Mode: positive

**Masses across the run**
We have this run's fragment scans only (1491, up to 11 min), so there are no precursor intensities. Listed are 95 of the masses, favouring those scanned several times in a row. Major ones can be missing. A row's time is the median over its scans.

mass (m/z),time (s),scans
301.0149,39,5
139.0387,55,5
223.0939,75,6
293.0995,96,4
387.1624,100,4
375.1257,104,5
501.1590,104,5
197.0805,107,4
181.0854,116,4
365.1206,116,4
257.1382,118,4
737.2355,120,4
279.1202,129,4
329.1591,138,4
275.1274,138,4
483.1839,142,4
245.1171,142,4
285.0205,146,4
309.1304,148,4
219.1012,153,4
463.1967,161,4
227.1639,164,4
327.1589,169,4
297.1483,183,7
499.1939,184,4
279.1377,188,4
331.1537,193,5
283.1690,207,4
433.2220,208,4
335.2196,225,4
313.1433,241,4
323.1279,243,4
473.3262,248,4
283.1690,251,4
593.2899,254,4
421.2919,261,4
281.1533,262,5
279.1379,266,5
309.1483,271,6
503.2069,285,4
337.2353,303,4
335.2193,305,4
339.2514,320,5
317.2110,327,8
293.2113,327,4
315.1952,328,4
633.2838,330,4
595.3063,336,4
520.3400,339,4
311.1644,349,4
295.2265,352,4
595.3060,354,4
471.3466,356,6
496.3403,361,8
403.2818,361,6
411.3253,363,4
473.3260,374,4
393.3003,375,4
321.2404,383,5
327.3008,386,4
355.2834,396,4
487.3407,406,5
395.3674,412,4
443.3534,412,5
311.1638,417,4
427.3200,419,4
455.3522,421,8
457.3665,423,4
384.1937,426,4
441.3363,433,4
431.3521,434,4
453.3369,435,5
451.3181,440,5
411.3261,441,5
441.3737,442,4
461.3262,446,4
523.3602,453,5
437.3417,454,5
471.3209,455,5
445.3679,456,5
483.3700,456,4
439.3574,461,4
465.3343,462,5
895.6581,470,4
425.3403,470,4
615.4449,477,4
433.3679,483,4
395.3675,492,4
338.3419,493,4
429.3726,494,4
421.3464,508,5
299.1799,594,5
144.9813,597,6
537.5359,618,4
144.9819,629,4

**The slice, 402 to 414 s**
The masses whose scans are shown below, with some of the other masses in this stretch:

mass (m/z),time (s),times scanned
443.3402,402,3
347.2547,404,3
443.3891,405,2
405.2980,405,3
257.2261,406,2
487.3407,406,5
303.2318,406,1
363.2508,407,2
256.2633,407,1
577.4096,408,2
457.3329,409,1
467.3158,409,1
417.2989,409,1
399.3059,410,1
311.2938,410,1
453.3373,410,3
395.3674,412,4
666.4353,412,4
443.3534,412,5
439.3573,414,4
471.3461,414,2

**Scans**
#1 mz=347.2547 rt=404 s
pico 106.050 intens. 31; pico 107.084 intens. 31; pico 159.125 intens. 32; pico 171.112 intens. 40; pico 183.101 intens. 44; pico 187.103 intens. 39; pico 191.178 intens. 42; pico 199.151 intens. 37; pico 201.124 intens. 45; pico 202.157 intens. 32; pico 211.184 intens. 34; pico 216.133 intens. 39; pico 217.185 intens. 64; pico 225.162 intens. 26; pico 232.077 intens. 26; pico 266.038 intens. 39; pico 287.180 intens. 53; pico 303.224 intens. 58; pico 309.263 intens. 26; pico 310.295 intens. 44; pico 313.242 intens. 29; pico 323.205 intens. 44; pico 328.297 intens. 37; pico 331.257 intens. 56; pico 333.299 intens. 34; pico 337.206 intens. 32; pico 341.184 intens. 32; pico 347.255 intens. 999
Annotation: Composition C20H36NaO3+; not identified further. This ion alone may not settle the call.

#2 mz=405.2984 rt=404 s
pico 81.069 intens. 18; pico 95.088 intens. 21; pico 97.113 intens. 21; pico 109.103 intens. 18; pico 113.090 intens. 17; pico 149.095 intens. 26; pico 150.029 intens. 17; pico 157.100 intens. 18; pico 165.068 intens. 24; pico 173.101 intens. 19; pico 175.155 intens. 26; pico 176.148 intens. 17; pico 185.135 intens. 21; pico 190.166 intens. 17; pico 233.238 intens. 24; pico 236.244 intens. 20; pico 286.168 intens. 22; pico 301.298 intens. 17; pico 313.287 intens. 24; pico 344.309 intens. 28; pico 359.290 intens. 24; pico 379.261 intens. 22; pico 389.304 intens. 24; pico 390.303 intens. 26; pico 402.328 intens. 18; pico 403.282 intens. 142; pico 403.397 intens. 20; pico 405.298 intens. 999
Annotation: Fragments with one fitting formula: 150.029 C6H4N3O2+, 81.069 C6H9+. Candidate ion formulas, none certain: C25H41O4+, score 0.18. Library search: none.

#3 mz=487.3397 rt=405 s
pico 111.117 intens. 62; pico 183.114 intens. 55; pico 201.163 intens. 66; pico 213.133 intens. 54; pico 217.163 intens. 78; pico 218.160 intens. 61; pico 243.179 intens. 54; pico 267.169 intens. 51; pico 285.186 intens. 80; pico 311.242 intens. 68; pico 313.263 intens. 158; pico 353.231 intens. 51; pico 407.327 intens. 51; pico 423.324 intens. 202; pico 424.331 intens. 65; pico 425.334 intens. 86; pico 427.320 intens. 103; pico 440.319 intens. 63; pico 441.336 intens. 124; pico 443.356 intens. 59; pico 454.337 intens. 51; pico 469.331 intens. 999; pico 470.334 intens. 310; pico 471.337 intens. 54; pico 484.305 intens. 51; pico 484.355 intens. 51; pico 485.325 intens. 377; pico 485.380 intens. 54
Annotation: Precursor loses CH2O2 + H2O to 423.324. Fragments with one fitting formula: 111.117 C8H15+. No formula scored well. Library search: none.

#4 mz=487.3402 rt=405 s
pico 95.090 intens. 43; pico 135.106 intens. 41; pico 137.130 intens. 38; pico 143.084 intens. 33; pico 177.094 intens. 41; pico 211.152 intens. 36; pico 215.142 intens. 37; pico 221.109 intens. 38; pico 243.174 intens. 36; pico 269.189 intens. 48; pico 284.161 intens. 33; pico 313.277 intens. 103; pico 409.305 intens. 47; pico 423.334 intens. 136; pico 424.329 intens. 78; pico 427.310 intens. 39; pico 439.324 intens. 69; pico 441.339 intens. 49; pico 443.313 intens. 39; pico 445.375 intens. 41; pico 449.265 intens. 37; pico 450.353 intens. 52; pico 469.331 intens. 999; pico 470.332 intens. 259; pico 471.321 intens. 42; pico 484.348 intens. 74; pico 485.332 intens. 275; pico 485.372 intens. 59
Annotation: Composition C30H47O5+; not identified further. This scan alone may not settle the call.
Annotated peaks: 469.331: C30H45O4+; 269.189: C19H25O+

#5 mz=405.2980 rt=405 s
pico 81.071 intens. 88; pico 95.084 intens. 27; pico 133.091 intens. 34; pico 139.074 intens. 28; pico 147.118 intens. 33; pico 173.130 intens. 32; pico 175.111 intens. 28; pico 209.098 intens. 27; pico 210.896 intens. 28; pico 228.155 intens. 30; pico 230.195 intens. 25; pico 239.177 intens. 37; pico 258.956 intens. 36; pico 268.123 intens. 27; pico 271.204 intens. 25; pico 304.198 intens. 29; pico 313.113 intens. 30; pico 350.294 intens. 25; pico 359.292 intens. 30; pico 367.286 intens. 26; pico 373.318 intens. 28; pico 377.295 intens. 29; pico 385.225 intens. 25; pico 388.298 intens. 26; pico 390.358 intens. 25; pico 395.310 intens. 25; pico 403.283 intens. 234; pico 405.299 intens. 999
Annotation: Tentative composition C23H42NaO4+.

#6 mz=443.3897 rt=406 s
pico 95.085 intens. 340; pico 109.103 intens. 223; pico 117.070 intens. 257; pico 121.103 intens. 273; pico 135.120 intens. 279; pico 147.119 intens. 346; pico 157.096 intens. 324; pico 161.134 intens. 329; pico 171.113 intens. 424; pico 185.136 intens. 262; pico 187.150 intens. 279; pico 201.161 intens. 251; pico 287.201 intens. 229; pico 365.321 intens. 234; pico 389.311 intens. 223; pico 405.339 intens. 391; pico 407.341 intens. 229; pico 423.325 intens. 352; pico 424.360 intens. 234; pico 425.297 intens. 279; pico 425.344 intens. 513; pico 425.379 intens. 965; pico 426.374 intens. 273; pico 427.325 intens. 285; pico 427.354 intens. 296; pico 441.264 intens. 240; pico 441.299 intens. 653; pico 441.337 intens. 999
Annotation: Tentative composition C30H51O2+. This scan alone may not settle the call.

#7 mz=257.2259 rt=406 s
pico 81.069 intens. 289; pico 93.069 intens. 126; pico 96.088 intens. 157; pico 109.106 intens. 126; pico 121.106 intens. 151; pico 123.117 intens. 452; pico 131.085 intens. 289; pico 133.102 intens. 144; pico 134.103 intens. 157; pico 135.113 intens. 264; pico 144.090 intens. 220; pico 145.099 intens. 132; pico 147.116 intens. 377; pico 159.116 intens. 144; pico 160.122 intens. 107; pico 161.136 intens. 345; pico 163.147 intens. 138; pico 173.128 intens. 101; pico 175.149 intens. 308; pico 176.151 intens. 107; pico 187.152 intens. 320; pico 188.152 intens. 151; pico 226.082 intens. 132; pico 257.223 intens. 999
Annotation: Tentative composition C19H29+.

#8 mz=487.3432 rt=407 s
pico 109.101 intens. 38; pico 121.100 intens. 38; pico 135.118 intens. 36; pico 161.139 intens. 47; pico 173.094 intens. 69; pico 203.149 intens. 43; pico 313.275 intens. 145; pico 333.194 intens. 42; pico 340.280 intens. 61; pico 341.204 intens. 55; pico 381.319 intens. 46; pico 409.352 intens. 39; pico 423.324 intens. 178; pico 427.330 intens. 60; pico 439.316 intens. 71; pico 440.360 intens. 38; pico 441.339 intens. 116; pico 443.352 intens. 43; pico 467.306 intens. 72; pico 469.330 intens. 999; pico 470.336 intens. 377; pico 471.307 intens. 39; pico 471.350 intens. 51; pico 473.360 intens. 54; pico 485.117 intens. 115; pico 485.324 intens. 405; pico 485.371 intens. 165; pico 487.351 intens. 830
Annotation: Precursor loses CH2O2 to 441.339. Candidate ion formulas, none certain: C30H47O5+, score 0.76. If C30H47O5+: assigned product ions: 469.330 C30H45O4+, 443.352 C29H47O3+, 423.324 C29H43O2+. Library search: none.

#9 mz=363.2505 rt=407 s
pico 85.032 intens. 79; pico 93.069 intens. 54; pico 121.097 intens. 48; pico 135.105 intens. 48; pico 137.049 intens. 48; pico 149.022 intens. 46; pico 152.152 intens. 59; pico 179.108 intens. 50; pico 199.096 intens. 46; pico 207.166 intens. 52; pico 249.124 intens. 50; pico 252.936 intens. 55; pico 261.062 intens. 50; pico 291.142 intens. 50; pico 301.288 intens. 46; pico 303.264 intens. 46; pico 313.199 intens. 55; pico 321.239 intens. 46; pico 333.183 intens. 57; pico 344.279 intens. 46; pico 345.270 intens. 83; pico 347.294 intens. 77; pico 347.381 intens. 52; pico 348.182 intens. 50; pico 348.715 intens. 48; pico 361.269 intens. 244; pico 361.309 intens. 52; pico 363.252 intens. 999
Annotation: Precursor loses C2H2O to 321.239. Fragments with one fitting formula: 121.097 C4H13N2O2+, 93.069 C7H9+. No formula scored well. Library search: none.

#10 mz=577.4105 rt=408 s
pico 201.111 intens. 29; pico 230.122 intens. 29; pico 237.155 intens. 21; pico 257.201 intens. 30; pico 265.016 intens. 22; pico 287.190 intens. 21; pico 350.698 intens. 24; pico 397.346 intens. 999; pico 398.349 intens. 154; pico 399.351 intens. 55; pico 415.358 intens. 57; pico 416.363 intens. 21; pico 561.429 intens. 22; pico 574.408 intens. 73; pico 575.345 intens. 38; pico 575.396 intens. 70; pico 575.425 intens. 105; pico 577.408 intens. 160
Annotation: Tentative composition C34H57O7+. This scan alone may not settle the call.
Annotated peaks: 577.408: precursor; 415.358: C28H47O2+; 397.346: C28H45O+
Structure candidates for C34H56O7 [M+H]+, most likely first: CC1CCC2(CC3CC4C5CCC6CC(OC7OC(CO)C(O)C(O)C7O)CCC6(C)C5CCC4(C)C3C2C)OC1 (0.10); CC(C)C(C)CCC(C)C1CCC2C3CC=C4CC(OC5OC(CO)C(O)C(O)C5O)CCC4(C)C3C(=O)CC12C (0.09); something else (0.81)

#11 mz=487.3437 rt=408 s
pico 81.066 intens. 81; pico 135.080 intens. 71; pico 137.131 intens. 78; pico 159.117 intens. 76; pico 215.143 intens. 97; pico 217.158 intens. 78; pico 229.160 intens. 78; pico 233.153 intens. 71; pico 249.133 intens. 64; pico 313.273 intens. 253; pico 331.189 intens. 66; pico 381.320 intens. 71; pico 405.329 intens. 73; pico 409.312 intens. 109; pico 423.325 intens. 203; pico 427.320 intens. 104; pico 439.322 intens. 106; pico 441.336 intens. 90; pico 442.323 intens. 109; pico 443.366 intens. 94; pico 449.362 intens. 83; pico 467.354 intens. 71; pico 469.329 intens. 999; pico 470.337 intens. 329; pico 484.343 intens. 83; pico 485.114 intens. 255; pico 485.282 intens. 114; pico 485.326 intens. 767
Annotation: Tentative composition C30H47O5+.
Annotated peaks: 470.337: C30H46O4+•; 469.329: C30H45O4+; 441.336: C29H45O3+; 439.322: C29H43O3+; 427.320: C28H43O3+; 423.325: C29H43O2+; 331.189: C20H27O4+; 313.273: C19H37O3+; 233.153: C15H21O2+; 217.158: C15H21O+; 215.143: C15H19O+; 159.117: C12H15+; 135.080: C9H11O+

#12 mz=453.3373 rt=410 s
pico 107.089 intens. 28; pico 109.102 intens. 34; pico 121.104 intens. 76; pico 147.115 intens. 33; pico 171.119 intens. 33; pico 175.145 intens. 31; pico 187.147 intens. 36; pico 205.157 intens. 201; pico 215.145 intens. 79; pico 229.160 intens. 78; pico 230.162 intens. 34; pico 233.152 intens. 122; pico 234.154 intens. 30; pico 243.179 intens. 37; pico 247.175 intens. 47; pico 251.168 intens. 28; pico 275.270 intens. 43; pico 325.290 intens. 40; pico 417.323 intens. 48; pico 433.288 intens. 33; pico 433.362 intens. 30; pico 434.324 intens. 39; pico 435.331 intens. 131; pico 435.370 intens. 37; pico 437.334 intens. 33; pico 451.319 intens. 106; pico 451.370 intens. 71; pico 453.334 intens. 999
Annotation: Tentative composition C30H45O3+.

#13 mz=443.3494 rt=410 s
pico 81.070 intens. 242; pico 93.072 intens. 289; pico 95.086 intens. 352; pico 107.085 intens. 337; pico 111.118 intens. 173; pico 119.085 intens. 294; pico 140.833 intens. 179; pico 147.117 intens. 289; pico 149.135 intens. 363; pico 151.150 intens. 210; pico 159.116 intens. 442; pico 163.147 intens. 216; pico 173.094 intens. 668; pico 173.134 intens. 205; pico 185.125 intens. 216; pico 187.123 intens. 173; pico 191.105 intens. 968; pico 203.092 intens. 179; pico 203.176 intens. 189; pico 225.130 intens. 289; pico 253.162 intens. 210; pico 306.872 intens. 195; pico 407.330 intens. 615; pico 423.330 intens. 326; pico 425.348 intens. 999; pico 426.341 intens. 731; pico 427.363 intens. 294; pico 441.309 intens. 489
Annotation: Fragments with one fitting formula: 163.147 C12H19+, 159.116 C12H15+, 107.085 C8H11+, 95.086 C7H11+, 81.070 C6H9+. No formula scored well. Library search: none.

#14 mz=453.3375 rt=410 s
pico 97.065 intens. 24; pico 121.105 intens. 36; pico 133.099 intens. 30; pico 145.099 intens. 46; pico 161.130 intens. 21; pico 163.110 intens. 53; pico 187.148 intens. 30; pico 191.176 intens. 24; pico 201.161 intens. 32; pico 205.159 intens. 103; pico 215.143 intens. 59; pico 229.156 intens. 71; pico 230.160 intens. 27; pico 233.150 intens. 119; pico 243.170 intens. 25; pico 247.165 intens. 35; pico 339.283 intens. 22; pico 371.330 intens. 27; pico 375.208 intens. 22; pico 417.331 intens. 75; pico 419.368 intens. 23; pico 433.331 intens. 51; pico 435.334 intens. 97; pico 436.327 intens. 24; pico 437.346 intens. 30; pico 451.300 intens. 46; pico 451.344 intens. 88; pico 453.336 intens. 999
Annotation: Composition C30H45O3+; not identified further. This scan alone may not settle the call.

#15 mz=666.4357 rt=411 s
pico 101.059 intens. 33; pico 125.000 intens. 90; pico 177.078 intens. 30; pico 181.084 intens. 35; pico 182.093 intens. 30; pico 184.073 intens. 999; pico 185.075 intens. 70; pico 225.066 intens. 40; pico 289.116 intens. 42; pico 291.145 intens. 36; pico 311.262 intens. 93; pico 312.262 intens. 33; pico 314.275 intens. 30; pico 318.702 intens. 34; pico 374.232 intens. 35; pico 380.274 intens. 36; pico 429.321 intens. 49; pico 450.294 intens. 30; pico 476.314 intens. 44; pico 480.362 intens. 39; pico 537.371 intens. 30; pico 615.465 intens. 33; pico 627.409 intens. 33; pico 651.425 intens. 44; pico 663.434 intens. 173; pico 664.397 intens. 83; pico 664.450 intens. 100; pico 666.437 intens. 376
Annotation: Tentative composition C33H65NO10P+.
Annotated peaks: 666.437: precursor; 476.314: C24H47NO6P+; 429.321: C24H45O6+; 184.073: C5H15NO4P+; 125.000: C2H6O4P+

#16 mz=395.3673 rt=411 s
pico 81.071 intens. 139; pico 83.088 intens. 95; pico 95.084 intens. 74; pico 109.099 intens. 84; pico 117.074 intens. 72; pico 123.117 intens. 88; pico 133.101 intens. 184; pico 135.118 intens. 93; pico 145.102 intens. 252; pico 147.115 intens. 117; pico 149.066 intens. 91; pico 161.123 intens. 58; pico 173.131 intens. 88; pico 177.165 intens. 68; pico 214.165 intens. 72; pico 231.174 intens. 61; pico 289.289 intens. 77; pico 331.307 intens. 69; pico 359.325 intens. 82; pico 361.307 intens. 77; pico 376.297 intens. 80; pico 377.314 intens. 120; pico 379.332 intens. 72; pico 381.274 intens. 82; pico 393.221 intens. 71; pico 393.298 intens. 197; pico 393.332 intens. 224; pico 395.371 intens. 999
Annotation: Fragments with one fitting formula: 133.101 C10H13+, 123.117 C9H15+. No formula scored well. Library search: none.

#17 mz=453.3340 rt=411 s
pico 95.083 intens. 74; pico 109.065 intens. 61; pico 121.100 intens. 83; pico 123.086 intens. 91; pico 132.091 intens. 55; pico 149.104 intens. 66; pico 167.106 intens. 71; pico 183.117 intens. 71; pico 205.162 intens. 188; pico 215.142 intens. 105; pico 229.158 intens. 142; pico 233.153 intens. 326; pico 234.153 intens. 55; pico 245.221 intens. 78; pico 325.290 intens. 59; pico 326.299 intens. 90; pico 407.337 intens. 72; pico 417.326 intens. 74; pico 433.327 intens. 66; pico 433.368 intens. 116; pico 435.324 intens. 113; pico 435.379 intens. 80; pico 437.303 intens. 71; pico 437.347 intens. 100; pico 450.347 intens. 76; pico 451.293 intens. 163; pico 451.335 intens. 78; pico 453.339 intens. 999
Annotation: Precursor loses HF to 433.327. Fragments with one fitting formula: 109.065 C7H9O+. No formula scored well. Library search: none.

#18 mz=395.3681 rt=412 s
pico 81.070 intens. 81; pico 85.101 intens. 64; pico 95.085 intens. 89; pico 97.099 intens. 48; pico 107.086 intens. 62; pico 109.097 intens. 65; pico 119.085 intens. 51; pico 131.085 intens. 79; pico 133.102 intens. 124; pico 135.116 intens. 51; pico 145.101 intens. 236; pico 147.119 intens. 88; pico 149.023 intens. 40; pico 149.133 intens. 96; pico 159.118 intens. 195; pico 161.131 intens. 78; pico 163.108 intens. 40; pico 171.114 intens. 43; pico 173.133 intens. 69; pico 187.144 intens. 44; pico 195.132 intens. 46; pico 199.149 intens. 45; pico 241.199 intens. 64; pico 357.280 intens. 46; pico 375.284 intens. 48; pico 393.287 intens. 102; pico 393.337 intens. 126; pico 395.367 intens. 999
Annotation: Tentative composition C29H47+.

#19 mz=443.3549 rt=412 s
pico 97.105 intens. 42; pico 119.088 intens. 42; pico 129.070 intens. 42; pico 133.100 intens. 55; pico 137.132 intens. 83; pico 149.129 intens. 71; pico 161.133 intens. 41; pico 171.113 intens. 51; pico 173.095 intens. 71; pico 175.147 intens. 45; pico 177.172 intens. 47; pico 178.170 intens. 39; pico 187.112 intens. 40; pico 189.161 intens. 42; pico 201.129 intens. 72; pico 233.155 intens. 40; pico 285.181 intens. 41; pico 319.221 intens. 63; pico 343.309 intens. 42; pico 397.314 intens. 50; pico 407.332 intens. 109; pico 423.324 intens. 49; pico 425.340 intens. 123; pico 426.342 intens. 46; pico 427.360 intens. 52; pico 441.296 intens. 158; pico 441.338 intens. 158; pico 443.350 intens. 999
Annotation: Precursor loses 2 H2O to 407.332, C2H6O to 397.314. Fragments with one fitting formula: 171.113 C8H15N2O2+, 137.132 C10H17+, 133.100 C10H13+, 129.070 C10H9+. No formula scored well. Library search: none.

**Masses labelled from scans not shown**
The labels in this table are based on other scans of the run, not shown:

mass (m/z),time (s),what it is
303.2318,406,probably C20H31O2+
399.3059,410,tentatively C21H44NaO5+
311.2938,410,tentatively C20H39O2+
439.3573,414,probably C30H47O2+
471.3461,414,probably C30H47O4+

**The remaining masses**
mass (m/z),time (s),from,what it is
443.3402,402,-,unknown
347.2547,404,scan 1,probably C20H36NaO3+
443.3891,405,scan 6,tentatively C30H51O2+
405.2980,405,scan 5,tentatively C23H42NaO4+
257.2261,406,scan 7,tentatively C19H29+
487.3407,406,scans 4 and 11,probably C30H47O5+
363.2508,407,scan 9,unknown
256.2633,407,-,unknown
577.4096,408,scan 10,tentatively C34H57O7+
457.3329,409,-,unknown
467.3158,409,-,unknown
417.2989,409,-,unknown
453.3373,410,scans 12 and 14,tentatively C30H45O3+
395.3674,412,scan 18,tentatively C29H47+
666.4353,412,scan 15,tentatively C33H65NO10P+
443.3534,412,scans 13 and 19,unknown